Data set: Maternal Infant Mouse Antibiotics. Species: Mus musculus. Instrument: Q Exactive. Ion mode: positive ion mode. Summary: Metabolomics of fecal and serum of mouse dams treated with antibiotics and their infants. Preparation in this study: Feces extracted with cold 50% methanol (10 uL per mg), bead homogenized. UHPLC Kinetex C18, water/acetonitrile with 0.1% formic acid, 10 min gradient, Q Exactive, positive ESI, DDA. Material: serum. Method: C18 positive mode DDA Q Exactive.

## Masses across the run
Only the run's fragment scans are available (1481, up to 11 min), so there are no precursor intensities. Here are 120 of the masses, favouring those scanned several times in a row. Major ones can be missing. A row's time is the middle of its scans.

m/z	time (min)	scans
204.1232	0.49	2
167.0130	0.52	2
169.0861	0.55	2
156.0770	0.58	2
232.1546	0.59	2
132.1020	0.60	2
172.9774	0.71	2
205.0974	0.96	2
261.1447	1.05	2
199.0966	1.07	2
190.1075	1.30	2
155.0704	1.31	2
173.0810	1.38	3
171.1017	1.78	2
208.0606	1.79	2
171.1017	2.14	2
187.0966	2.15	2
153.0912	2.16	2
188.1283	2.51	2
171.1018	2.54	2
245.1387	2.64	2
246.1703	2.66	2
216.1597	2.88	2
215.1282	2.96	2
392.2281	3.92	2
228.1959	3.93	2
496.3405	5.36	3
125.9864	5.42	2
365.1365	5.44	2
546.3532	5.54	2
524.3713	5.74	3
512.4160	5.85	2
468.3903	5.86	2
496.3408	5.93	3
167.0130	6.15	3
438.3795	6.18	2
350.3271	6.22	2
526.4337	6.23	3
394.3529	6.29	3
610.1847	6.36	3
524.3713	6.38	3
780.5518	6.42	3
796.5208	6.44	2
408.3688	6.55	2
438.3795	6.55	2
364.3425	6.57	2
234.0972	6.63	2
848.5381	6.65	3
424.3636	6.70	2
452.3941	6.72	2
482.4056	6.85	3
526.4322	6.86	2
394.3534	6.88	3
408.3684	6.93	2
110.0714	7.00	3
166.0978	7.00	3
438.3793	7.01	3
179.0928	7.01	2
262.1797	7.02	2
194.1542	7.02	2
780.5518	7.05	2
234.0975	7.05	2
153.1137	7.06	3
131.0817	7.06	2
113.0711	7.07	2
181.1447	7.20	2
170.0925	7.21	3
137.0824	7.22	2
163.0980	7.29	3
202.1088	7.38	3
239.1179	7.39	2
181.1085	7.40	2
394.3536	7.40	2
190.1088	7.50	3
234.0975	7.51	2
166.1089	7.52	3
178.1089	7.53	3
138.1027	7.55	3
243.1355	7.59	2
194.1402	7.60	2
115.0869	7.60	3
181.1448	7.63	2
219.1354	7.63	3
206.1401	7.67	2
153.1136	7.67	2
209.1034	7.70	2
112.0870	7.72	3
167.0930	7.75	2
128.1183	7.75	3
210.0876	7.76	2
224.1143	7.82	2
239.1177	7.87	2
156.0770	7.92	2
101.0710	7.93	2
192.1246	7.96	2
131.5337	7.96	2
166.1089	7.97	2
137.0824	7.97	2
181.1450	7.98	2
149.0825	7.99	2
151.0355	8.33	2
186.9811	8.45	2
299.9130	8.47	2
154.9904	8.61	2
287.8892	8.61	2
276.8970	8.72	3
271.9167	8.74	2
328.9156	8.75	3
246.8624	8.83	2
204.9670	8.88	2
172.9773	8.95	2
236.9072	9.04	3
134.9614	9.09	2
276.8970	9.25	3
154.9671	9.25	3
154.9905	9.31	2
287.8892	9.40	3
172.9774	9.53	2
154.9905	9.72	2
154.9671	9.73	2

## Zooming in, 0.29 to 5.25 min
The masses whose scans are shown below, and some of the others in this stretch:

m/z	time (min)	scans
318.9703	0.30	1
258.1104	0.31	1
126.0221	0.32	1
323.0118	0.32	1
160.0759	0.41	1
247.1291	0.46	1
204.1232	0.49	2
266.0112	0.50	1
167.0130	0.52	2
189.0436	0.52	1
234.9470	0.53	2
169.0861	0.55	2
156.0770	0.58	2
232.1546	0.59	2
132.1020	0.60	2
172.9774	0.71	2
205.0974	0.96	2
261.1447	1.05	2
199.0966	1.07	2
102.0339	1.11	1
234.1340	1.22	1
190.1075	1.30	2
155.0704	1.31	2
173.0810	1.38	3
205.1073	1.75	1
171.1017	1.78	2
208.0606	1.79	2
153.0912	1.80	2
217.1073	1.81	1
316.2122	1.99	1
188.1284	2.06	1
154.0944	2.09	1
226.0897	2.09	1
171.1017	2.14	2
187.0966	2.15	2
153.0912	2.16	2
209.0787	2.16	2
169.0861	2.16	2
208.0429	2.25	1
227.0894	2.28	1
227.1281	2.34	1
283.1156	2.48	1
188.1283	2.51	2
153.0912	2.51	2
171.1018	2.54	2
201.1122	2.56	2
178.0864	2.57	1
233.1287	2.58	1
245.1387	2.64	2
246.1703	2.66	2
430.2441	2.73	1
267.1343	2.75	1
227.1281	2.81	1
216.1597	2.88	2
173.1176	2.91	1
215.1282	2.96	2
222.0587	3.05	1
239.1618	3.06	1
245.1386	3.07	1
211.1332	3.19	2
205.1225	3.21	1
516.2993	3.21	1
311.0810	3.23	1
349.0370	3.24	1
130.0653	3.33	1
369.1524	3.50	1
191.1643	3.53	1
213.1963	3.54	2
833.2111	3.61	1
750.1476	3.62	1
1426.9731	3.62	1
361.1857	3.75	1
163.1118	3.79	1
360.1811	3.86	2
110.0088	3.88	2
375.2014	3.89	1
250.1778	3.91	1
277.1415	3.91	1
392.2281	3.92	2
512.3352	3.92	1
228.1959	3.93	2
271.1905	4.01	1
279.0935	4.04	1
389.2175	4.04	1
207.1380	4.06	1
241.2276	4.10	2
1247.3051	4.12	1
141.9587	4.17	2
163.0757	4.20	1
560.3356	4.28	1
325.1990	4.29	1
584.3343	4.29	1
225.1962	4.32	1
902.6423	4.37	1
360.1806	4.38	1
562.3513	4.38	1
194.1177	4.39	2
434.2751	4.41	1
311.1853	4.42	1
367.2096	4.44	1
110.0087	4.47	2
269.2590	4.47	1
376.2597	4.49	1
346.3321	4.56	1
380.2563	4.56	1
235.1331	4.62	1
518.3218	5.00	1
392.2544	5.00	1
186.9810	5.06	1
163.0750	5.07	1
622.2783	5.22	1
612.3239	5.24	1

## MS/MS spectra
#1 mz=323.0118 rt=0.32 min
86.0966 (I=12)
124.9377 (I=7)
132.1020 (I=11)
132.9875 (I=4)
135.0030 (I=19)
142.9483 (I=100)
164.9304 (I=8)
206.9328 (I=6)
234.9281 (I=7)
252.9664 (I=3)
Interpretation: Likely inorganic or metal-containing ion. (p = 0.80)

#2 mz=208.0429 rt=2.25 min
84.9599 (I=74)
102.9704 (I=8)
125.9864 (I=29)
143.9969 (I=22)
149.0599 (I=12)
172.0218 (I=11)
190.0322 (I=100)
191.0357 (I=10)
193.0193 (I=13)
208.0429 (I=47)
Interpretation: Ion C10H10NO2S+, likely [M+H]+ of C10H9NO2S; structure open. (p = 0.89). Class: Azoles.
Fragment ions:
- 208.0429 C10H10NO2S+ precursor
- 193.0193 C9H7NO2S+•
- 190.0322 C10H8NOS+
- 172.0218 C10H6NS+
- 149.0599 C9H9O2+
Possible structures for C10H9NO2S [M+H]+ (probability):
- 0.43 Aeruginol, OCc1csc(-c2ccccc2O)n1
- 0.10 4-[4-(hydroxymethyl)-1,3-thiazol-2-yl]phenol, OCc1csc(-c2ccc(O)cc2)n1
- 0.47 not listed

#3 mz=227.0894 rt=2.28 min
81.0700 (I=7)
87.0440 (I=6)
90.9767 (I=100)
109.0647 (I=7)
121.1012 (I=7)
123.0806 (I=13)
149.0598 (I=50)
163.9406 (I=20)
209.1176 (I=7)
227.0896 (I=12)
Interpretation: The ion is C9H16NaO5+. This ion alone may not settle the call. Some main peaks are unassigned, so the spectrum may be mixed.

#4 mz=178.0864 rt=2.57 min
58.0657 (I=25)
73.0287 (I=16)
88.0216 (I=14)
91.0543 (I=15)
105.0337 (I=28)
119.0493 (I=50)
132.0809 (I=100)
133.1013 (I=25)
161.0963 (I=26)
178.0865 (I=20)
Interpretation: Ion C10H12NO2+, likely [M+H]+ of C10H11NO2; structure open. (p = 0.79).
Fragment ions:
- 178.0865 C10H12NO2+ precursor
- 132.0809 C9H10N+
- 119.0493 C8H7O+
- 105.0337 C7H5O+
- 91.0543 C7H7+
- 73.0287 C3H5O2+
- 58.0657 C3H8N+

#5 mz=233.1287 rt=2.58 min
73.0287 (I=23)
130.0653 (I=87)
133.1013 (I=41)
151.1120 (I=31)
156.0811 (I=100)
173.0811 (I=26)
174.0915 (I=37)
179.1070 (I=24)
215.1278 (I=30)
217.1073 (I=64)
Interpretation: Tentative composition C13H17N2O2+. (p = 0.62).
Fragment ions:
- 179.1070 C11H15O2+
- 174.0915 C11H12NO+
- 156.0811 C11H10N+
- 151.1120 C10H15O+
- 133.1013 C10H13+
- 130.0653 C9H8N+
- 73.0287 C3H5O2+
Possible structures for C13H16N2O2 [M+H]+ (probability):
- 0.17 N-acetyl-l-tryptophanol, CC(=O)NC(CO)Cc1c[nH]c2ccccc12
- 0.83 not listed

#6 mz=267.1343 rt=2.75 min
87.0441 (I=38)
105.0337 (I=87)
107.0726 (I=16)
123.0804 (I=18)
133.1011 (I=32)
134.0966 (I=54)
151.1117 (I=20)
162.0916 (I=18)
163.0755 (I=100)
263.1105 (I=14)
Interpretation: The ion is C13H19N2O4+. A better scan would help confirm this. (p = 0.94).
Fragment ions:
- 163.0755 C10H11O2+
- 162.0916 C10H12NO+
- 151.1117 C10H15O+
- 134.0966 C9H12N+
- 133.1011 C10H13+
- 123.0804 C8H11O+
- 107.0726 C7H9N+•
- 105.0337 C7H5O+
- 87.0441 C4H7O2+

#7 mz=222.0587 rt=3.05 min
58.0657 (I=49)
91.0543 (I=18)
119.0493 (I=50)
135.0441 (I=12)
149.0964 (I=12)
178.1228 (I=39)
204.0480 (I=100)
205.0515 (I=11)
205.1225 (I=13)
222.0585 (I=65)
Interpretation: Tentative composition C11H12NO2S+. (p = 0.69).
Fragment ions:
- 222.0585 C11H12NO2S+ precursor
- 204.0480 C11H10NOS+
- 135.0441 C8H7O2+
- 119.0493 C8H7O+
- 91.0543 C7H7+
- 58.0657 C3H8N+

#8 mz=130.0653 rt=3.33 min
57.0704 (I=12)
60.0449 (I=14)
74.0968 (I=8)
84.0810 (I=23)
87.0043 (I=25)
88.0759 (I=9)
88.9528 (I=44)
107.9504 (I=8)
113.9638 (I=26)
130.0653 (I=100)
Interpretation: Tentative composition C9H8N+. May be an in-source fragment.

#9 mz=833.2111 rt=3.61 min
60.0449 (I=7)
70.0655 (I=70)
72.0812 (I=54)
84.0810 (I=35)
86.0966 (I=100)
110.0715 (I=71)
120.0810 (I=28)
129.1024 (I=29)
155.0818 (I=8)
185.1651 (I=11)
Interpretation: Small ions: 155.0818 C7H11N2O2+, 129.1024 C6H13N2O+, 120.0810 C8H10N+, 110.0715 C5H8N3+, 86.0966 C5H12N+, 84.0810 C5H10N+, 72.0812 C4H10N+, 70.0655 C4H8N+, 60.0449 C2H6NO+.

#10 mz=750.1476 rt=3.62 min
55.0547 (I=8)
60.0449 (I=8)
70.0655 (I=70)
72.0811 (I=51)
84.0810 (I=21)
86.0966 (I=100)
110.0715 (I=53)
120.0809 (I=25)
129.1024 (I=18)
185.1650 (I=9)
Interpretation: Small ions: 129.1024 C6H13N2O+, 120.0809 C8H10N+, 110.0715 C5H8N3+, 86.0966 C5H12N+, 84.0810 C5H10N+, 72.0811 C4H10N+, 70.0655 C4H8N+, 60.0449 C2H6NO+, 55.0547 C4H7+.

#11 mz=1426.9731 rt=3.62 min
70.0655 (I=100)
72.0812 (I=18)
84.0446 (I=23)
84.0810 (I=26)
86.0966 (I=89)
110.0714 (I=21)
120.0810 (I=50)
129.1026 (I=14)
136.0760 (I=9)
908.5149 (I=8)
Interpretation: Small ions: 136.0760 C8H10NO+, 129.1026 C6H13N2O+, 120.0810 C8H10N+, 110.0714 C5H8N3+, 86.0966 C5H12N+, 84.0810 C5H10N+, 84.0446 C4H6NO+, 72.0812 C4H10N+, 70.0655 C4H8N+.

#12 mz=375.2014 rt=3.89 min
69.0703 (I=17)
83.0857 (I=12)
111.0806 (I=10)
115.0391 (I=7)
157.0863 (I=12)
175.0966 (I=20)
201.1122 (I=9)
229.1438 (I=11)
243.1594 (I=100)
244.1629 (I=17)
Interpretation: Ion C18H31O8+, likely [M+H]+ of C18H30O8; structure open. (p = 0.83).
Fragment ions:
- 243.1594 C13H23O4+
- 229.1438 C12H21O4+
- 201.1122 C10H17O4+
- 175.0966 C8H15O4+
- 157.0863 C8H13O3+
- 115.0391 C5H7O3+
- 111.0806 C7H11O+
- 83.0857 C6H11+
- 69.0703 C5H9+

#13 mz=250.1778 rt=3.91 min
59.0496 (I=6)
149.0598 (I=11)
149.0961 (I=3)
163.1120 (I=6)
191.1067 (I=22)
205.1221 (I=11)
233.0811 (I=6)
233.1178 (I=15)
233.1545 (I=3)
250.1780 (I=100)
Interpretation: The ion is C13H25NNaO2+. This ion alone may not settle the call.

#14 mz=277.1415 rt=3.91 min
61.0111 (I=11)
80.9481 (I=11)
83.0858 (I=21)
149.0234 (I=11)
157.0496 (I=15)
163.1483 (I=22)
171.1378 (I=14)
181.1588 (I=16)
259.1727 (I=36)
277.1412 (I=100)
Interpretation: Ion C14H22NaO4+, likely [M+Na]+ of C14H22O4; structure open. This ion alone may not settle the call. (p = 0.90).
Fragment ions:
- 277.1412 C14H22NaO4+ precursor
- 181.1588 C12H21O+
- 171.1378 C10H19O2+
- 163.1483 C12H19+
- 157.0496 C7H9O4+
- 83.0858 C6H11+

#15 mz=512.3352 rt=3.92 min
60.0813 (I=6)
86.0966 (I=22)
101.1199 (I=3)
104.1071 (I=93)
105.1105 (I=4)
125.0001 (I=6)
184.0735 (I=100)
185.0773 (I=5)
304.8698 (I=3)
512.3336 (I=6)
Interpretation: Tentatively the lipid LPC 16:0;O (C24H50NO8P, [M+H]+). (p = 0.98).
Fragment ions:
- 512.3336 C24H51NO8P+ precursor
- 184.0735 C5H15NO4P+
- 125.0001 C2H6O4P+
- 104.1071 C5H14NO+
- 86.0966 C5H12N+
- 60.0813 C3H10N+

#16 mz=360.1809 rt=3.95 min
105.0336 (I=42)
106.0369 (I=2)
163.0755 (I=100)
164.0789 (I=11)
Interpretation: [M+NH4]+ of C20H22O5; best candidate, uncertain: Di(propylene glycol) dibenzoate, CC(COCC(C)OC(=O)c1ccccc1)OC(=O)c1ccccc1. (p = 0.63).
Fragment ions:
- 163.0755 C10H11O2+
- 105.0336 C7H5O+
Possible structures for C20H22O5 [M+NH4]+ (probability):
- 0.63 Di(propylene glycol) dibenzoate, CC(COCC(C)OC(=O)c1ccccc1)OC(=O)c1ccccc1
- 0.14 2-(2-benzoyloxypropoxy)propyl benzoate, CC(COC(=O)c1ccccc1)OCC(C)OC(=O)c1ccccc1
- 0.06 2-(1-benzoyloxypropan-2-yloxy)propyl benzoate, CC(COC(=O)c1ccccc1)OC(C)COC(=O)c1ccccc1
- 0.04 3-(3-benzoyloxypropoxy)propyl benzoate, O=C(OCCCOCCCOC(=O)c1ccccc1)c1ccccc1
- 0.13 not listed

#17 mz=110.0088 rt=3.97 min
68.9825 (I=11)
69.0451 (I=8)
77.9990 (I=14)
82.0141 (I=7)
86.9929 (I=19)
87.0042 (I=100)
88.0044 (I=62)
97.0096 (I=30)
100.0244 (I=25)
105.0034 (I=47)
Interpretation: Reads as magnesium adduct ion (MgC3H4NO2+). A better scan would help confirm this. (p = 0.94)

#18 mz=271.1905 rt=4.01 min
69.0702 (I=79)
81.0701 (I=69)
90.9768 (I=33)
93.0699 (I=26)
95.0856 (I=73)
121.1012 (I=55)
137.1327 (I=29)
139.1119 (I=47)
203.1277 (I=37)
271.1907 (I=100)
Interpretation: Ion C15H27O4+, likely [M+H]+ of C15H26O4; structure open. (p = 0.70).
Fragment ions:
- 271.1907 C15H27O4+ precursor
- 203.1277 C10H19O4+
- 139.1119 C9H15O+
- 137.1327 C10H17+
- 121.1012 C9H13+
- 95.0856 C7H11+
- 93.0699 C7H9+
- 81.0701 C6H9+
- 69.0702 C5H9+
Possible structures for C15H26O4 [M+H]+ (probability):
- 0.12 3,3-dimethyl-1,5-dioxacyclopentadecane-6,15-dione, CC1(C)COC(=O)CCCCCCCCC(=O)OC1
- 0.08 C=C(C)CCOC(=O)CCCCCCCCC(=O)O (in silico)
- 0.06 1,7-dioxacycloheptadecane-8,17-dione, O=C1CCCCCCCCC(=O)OCCCCCO1
- 0.03 C=CCCCOC(=O)CCCCCCCCC(=O)O (in silico)
- 0.71 not listed

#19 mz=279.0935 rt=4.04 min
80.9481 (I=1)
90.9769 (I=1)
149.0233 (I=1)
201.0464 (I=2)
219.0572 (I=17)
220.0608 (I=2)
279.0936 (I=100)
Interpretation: Tentative composition C18H16OP+.

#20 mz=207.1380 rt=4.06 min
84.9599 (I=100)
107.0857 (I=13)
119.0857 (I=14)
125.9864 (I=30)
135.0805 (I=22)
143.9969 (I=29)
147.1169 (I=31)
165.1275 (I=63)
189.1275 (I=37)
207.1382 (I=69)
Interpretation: Ion C13H19O2+, likely [M+H]+ of C13H18O2; structure open. (p = 0.78).
Fragment ions:
- 207.1382 C13H19O2+ precursor
- 189.1275 C13H17O+
- 165.1275 C11H17O+
- 147.1169 C11H15+
- 135.0805 C9H11O+
- 119.0857 C9H11+
- 107.0857 C8H11+

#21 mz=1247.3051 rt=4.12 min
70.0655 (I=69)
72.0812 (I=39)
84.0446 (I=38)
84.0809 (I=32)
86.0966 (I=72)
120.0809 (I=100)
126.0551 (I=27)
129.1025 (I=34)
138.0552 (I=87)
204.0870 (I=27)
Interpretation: Small ions: 138.0552 C7H8NO2+, 129.1025 C6H13N2O+, 126.0551 C6H8NO2+, 120.0809 C8H10N+, 86.0966 C5H12N+, 84.0809 C5H10N+, 84.0446 C4H6NO+, 72.0812 C4H10N+, 70.0655 C4H8N+.

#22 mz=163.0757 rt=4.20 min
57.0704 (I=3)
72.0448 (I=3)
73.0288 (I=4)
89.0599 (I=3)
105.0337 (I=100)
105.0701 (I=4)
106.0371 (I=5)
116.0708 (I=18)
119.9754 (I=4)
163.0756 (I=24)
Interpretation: The ion is C10H11O2+. A better scan would help confirm this. (p = 0.95).
Fragment ions:
- 163.0756 C10H11O2+ precursor
- 105.0337 C7H5O+
- 73.0288 C3H5O2+
Possible structures for C10H10O2 [M+H]+ (probability):
- 0.35 Benzoylacetone, CC(=O)CC(=O)c1ccccc1
- 0.16 Allyl benzoate, C=CCOC(=O)c1ccccc1
- 0.49 not listed

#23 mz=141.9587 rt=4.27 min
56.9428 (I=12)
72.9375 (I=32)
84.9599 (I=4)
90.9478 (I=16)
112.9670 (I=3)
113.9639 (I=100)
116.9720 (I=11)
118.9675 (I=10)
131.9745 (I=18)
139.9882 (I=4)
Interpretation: Likely inorganic or metal-containing ion. (p = 0.80)

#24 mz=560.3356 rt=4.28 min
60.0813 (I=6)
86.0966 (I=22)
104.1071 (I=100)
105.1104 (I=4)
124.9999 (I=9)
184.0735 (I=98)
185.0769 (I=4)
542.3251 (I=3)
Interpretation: Ion C28H51NO8P+, likely [M+H]+ of C28H50NO8P; structure open. (p = 0.98).
Fragment ions:
- 184.0735 C5H15NO4P+
- 124.9999 C2H6O4P+
- 104.1071 C5H14NO+
- 86.0966 C5H12N+
- 60.0813 C3H10N+

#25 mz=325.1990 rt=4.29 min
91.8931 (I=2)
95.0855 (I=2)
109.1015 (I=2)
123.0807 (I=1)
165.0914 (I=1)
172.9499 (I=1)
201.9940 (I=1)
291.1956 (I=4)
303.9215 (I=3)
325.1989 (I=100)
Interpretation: The ion is C16H30NaO5+. This ion alone may not settle the call.

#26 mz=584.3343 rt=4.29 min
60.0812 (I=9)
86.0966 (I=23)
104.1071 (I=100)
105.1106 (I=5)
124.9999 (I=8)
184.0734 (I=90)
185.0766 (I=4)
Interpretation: Tentatively the lipid LPC 22:6;O (C30H50NO8P, [M+H]+). (p = 0.58).
Fragment ions:
- 184.0734 C5H15NO4P+
- 124.9999 C2H6O4P+
- 104.1071 C5H14NO+
- 86.0966 C5H12N+
- 60.0812 C3H10N+

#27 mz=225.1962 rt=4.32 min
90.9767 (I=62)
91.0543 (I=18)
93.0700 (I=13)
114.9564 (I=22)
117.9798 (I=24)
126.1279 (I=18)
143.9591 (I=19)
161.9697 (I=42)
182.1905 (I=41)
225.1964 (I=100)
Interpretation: The ion is C13H25N2O+. A better scan would help confirm this.

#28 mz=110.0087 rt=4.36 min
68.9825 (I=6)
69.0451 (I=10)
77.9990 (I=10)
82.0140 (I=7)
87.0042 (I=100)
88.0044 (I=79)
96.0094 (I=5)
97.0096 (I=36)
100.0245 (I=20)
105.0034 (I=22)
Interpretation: Reads as magnesium adduct ion (MgC3H4NO2+). (p = 0.94)

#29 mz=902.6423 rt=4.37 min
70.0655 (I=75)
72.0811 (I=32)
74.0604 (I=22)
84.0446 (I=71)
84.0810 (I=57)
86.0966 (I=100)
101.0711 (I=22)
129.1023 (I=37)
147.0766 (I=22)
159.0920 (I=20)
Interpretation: Small ions: 159.0920 C10H11N2+, 147.0766 C5H11N2O3+, 129.1023 C6H13N2O+, 101.0711 C4H9N2O+, 86.0966 C5H12N+, 84.0810 C5H10N+, 84.0446 C4H6NO+, 74.0604 C3H8NO+, 72.0811 C4H10N+, 70.0655 C4H8N+.

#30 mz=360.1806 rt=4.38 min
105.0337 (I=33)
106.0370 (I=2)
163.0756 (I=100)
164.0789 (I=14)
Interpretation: [M+NH4]+ of C20H22O5; best candidate, uncertain: Di(propylene glycol) dibenzoate, CC(COCC(C)OC(=O)c1ccccc1)OC(=O)c1ccccc1. (p = 0.62). Class: Benzene and substituted derivatives.
Fragment ions:
- 163.0756 C10H11O2+
- 105.0337 C7H5O+
Possible structures for C20H22O5 [M+NH4]+ (probability):
- 0.62 Di(propylene glycol) dibenzoate, CC(COCC(C)OC(=O)c1ccccc1)OC(=O)c1ccccc1
- 0.14 2-(2-benzoyloxypropoxy)propyl benzoate, CC(COC(=O)c1ccccc1)OCC(C)OC(=O)c1ccccc1
- 0.06 2-(1-benzoyloxypropan-2-yloxy)propyl benzoate, CC(COC(=O)c1ccccc1)OC(C)COC(=O)c1ccccc1
- 0.04 3-(3-benzoyloxypropoxy)propyl benzoate, O=C(OCCCOCCCOC(=O)c1ccccc1)c1ccccc1
- 0.14 not listed

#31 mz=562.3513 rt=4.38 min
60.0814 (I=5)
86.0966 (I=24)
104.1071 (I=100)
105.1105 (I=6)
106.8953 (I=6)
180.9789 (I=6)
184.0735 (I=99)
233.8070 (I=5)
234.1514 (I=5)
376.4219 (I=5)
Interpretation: Likely the lipid PC 20:2 (C28H52NO8P, [M+H]+). (p = 0.82).
Fragment ions:
- 184.0735 C5H15NO4P+
- 104.1071 C5H14NO+
- 86.0966 C5H12N+
- 60.0814 C3H10N+

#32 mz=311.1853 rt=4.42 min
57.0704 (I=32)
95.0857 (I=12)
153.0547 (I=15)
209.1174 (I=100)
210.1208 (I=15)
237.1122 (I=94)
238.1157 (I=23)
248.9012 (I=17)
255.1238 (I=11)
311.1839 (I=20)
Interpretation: Ion C17H27O5+, likely [M+H]+ of C17H26O5; structure open. (p = 0.79).
Fragment ions:
- 311.1839 C17H27O5+ precursor
- 255.1238 C13H19O5+
- 237.1122 C13H17O4+
- 209.1174 C12H17O3+
- 153.0547 C8H9O3+
- 95.0857 C7H11+
- 57.0704 C4H9+

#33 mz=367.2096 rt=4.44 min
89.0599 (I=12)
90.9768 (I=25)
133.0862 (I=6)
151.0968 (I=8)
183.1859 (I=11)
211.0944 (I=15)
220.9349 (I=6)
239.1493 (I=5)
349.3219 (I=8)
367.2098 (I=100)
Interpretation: Ion C18H32NaO6+, likely [M+Na]+ of C18H32O6; structure open.

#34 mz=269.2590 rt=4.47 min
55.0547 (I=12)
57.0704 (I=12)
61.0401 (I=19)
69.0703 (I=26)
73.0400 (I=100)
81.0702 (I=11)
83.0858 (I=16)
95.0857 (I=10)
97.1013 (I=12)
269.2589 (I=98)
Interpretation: Ion C16H33N2O+, likely [M+H]+ of C16H32N2O; structure open. (p = 0.79).
Fragment ions:
- 269.2589 C16H33N2O+ precursor
- 97.1013 C7H13+
- 95.0857 C7H11+
- 83.0858 C6H11+
- 81.0702 C6H9+
- 73.0400 C2H5N2O+
- 69.0703 C5H9+
- 57.0704 C4H9+
- 55.0547 C4H7+

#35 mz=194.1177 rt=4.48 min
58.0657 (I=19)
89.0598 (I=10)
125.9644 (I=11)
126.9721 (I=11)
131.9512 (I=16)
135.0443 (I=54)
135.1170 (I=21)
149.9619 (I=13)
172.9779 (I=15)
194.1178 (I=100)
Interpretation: Tentative composition C11H16NO2+. (p = 0.62).
Fragment ions:
- 194.1178 C11H16NO2+ precursor
- 135.1170 C10H15+
- 135.0443 C8H7O2+
- 58.0657 C3H8N+
Possible structures (probability):
- 0.34 (3-carboxyphenyl)methyl-trimethylazanium, C[N+](C)(C)Cc1cccc(C(=O)O)c1 as [M]+
- 0.12 (4-carboxyphenyl)methyl-trimethylazanium, C[N+](C)(C)Cc1ccc(C(=O)O)cc1 as [M]+
- 0.05 1,3-Benzodioxolylbutanamine, CCC(N)Cc1ccc2c(c1)OCO2 as [M+H]+
- 0.49 not listed

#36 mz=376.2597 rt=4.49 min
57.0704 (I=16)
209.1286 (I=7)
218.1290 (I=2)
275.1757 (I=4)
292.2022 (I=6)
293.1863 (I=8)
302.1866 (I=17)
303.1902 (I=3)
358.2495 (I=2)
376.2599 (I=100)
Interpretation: [M+H]+ of C21H33N3O3, probably CC(C)(C)C(=O)Nc1cc(NC(=O)C(C)(C)C)cc(NC(=O)C(C)(C)C)c1. (p = 0.74).
Fragment ions:
- 376.2599 C21H34N3O3+ precursor
- 358.2495 C21H32N3O2+
- 302.1866 C17H24N3O2+
- 293.1863 C16H25N2O3+
- 292.2022 C16H26N3O2+
- 275.1757 C16H23N2O2+
- 218.1290 C12H16N3O+
- 209.1286 C11H17N2O2+
- 57.0704 C4H9+
Possible structures for C21H33N3O3 [M+H]+ (probability):
- 0.74 CC(C)(C)C(=O)Nc1cc(NC(=O)C(C)(C)C)cc(NC(=O)C(C)(C)C)c1
- 0.26 not listed

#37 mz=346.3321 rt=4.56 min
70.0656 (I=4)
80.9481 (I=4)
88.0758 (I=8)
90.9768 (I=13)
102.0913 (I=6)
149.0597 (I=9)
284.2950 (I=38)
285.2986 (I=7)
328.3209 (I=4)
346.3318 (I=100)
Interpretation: [M+H]+ of C20H43NO3; a weak lead is 2-[2-(2-hydroxyethoxy)ethyl-tetradecylamino]ethanol, CCCCCCCCCCCCCCN(CCO)CCOCCO or something close to it. (p = 0.52).
Fragment ions:
- 346.3318 C20H44NO3+ precursor
- 328.3209 C20H42NO2+
- 284.2950 C18H38NO+
- 102.0913 C5H12NO+
- 88.0758 C4H10NO+
- 70.0656 C4H8N+

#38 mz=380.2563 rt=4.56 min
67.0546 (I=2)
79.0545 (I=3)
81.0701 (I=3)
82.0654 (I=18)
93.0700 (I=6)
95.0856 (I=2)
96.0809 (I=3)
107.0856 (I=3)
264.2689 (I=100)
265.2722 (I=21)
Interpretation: Likely the lipid SPBP 18:1;O2 (C18H38NO5P, [M+H]+). Some main peaks are unassigned, so the spectrum may be mixed.

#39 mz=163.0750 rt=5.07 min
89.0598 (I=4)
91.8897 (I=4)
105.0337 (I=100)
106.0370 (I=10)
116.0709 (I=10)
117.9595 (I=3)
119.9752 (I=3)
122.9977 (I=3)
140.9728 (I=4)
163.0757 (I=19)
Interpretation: Tentative composition C10H11O2+. A better scan would help confirm this. (p = 0.59).
Fragment ions:
- 163.0757 C10H11O2+ precursor
- 105.0337 C7H5O+
Possible structures for C10H10O2 [M+H]+ (probability):
- 0.21 Benzoylacetone, CC(=O)CC(=O)c1ccccc1
- 0.10 Allyl benzoate, C=CCOC(=O)c1ccccc1
- 0.69 not listed

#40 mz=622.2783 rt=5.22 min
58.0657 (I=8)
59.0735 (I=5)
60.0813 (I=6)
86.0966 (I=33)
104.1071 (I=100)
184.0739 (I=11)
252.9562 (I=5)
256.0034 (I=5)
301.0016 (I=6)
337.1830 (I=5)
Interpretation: Small ions: 104.1071 C5H14NO+, 86.0966 C5H12N+, 60.0813 C3H10N+, 58.0657 C3H8N+.

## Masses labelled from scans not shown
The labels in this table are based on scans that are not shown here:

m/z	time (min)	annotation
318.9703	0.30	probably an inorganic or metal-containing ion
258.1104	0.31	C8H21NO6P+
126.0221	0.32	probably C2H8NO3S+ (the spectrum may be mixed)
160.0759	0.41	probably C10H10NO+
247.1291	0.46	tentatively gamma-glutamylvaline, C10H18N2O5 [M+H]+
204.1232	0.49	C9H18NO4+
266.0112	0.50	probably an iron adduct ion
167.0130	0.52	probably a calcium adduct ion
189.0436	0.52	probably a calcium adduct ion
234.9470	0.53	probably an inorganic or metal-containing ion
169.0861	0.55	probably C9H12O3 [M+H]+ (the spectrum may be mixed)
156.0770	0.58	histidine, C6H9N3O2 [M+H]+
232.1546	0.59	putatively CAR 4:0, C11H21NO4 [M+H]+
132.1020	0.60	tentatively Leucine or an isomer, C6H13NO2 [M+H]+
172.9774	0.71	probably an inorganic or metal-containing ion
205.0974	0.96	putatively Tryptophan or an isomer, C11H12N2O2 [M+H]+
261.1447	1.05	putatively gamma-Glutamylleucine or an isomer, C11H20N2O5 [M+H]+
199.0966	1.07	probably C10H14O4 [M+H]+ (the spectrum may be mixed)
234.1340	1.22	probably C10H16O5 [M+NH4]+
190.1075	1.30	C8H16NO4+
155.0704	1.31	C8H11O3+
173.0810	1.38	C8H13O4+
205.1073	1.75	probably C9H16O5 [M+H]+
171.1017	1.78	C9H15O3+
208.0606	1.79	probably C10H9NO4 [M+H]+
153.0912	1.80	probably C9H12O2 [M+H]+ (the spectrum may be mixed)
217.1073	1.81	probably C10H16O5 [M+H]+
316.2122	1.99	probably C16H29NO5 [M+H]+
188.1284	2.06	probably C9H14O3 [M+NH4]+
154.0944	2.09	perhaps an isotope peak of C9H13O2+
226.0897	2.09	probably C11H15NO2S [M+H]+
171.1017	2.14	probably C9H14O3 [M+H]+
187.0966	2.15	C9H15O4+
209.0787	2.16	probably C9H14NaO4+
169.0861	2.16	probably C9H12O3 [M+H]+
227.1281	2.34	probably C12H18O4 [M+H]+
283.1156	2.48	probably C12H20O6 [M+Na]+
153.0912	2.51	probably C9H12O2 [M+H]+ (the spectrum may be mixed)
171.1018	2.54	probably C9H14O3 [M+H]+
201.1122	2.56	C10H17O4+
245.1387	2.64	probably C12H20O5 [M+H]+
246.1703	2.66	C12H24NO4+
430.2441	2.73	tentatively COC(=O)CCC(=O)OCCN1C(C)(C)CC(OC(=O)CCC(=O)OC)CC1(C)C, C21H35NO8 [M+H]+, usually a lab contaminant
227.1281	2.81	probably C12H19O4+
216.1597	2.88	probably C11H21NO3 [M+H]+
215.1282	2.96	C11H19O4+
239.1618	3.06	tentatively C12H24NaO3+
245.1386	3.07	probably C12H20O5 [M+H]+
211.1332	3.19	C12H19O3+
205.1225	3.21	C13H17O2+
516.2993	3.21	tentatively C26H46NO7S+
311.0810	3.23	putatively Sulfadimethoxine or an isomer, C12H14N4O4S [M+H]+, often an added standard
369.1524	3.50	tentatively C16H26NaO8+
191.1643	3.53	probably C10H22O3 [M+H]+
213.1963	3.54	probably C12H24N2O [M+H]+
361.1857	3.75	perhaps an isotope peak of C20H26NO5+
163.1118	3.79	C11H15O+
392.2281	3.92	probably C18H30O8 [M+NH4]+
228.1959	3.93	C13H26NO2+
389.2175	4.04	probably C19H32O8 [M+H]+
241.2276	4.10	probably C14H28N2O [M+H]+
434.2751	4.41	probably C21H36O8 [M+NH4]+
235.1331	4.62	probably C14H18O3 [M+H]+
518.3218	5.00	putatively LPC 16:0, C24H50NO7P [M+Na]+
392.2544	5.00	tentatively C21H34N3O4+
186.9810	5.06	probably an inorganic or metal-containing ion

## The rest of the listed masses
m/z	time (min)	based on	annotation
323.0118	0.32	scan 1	probably an inorganic or metal-containing ion
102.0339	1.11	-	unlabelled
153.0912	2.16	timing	probably [M+H-H2O]+ of the molecule that gives 171.1017 (C9H14O3)
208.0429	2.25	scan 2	probably C10H9NO2S [M+H]+
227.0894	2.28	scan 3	probably C9H16NaO5+ (the spectrum may be mixed)
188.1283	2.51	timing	probably [M+NH4]+ of the molecule that gives 171.1018 (C9H14O3)
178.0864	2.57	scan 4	probably C10H11NO2 [M+H]+
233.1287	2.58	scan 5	tentatively C13H17N2O2+
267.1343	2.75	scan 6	probably C13H19N2O4+
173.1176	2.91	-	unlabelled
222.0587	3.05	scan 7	tentatively C11H12NO2S+
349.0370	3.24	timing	probably [M+K]+ of the molecule that gives 311.0810 (putatively Sulfadimethoxine or an isomer), often an added standard
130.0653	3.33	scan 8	tentatively C9H8N+
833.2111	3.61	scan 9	unlabelled
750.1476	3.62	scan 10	unlabelled
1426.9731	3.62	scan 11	unlabelled
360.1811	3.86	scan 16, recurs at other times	tentatively Di(propylene glycol) dibenzoate, C20H22O5 [M+NH4]+, usually a lab contaminant (perhaps background, or a peak's tail)
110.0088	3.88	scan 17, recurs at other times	probably a magnesium adduct ion (perhaps background, or a peak's tail)
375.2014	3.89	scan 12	probably C18H30O8 [M+H]+
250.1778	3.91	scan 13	probably C13H25NNaO2+
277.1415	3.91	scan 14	probably C14H22O4 [M+Na]+
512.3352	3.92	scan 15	tentatively LPC 16:0;O, C24H50NO8P [M+H]+
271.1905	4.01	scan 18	probably C15H26O4 [M+H]+
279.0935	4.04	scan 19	tentatively C18H16OP+
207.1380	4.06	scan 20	probably C13H18O2 [M+H]+
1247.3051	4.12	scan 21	unlabelled
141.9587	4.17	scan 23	probably an inorganic or metal-containing ion
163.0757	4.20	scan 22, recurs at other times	probably C10H11O2+ (perhaps background, or a peak's tail)
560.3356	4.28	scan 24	probably C28H50NO8P [M+H]+
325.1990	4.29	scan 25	probably C16H30NaO5+
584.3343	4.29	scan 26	tentatively LPC 22:6;O, C30H50NO8P [M+H]+
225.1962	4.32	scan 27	probably C13H25N2O+
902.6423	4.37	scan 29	unlabelled
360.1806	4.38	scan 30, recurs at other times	tentatively Di(propylene glycol) dibenzoate, C20H22O5 [M+NH4]+, usually a lab contaminant (perhaps background, or a peak's tail)
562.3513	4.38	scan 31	likely PC 20:2, C28H52NO8P [M+H]+
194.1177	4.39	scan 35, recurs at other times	tentatively C11H16NO2+ (perhaps background, or a peak's tail)
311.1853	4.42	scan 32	probably C17H26O5 [M+H]+
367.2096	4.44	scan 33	probably C18H32O6 [M+Na]+
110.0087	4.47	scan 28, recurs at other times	probably a magnesium adduct ion (perhaps background, or a peak's tail)
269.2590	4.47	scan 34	probably C16H32N2O [M+H]+
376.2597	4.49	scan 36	likely CC(C)(C)C(=O)Nc1cc(NC(=O)C(C)(C)C)cc(NC(=O)C(C)(C)C)c1, C21H33N3O3 [M+H]+, usually a lab contaminant
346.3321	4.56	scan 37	tentatively 2-[2-(2-hydroxyethoxy)ethyl-tetradecylamino]ethanol or an isomer, C20H43NO3 [M+H]+, usually a lab contaminant
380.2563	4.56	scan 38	likely SPBP 18:1;O2, C18H38NO5P [M+H]+ (the spectrum may be mixed)
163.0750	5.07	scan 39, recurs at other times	tentatively C10H11O2+ (perhaps background, or a peak's tail)
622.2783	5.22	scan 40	unlabelled
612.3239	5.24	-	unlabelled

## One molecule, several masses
- At 2.14 min, 2 masses probably come from one molecule, C9H14O3: 171.1017 [M+H]+ and 153.0912 [M+H-H2O]+.
- At 2.54 min, 2 masses probably come from one molecule, C9H14O3: 171.1018 [M+H]+ and 188.1283 [M+NH4]+.
- At 3.23 min, 2 masses probably come from one molecule, putatively Sulfadimethoxine or an isomer (C12H14N4O4S), often an added standard: 311.0810 [M+H]+ and 349.0370 [M+K]+.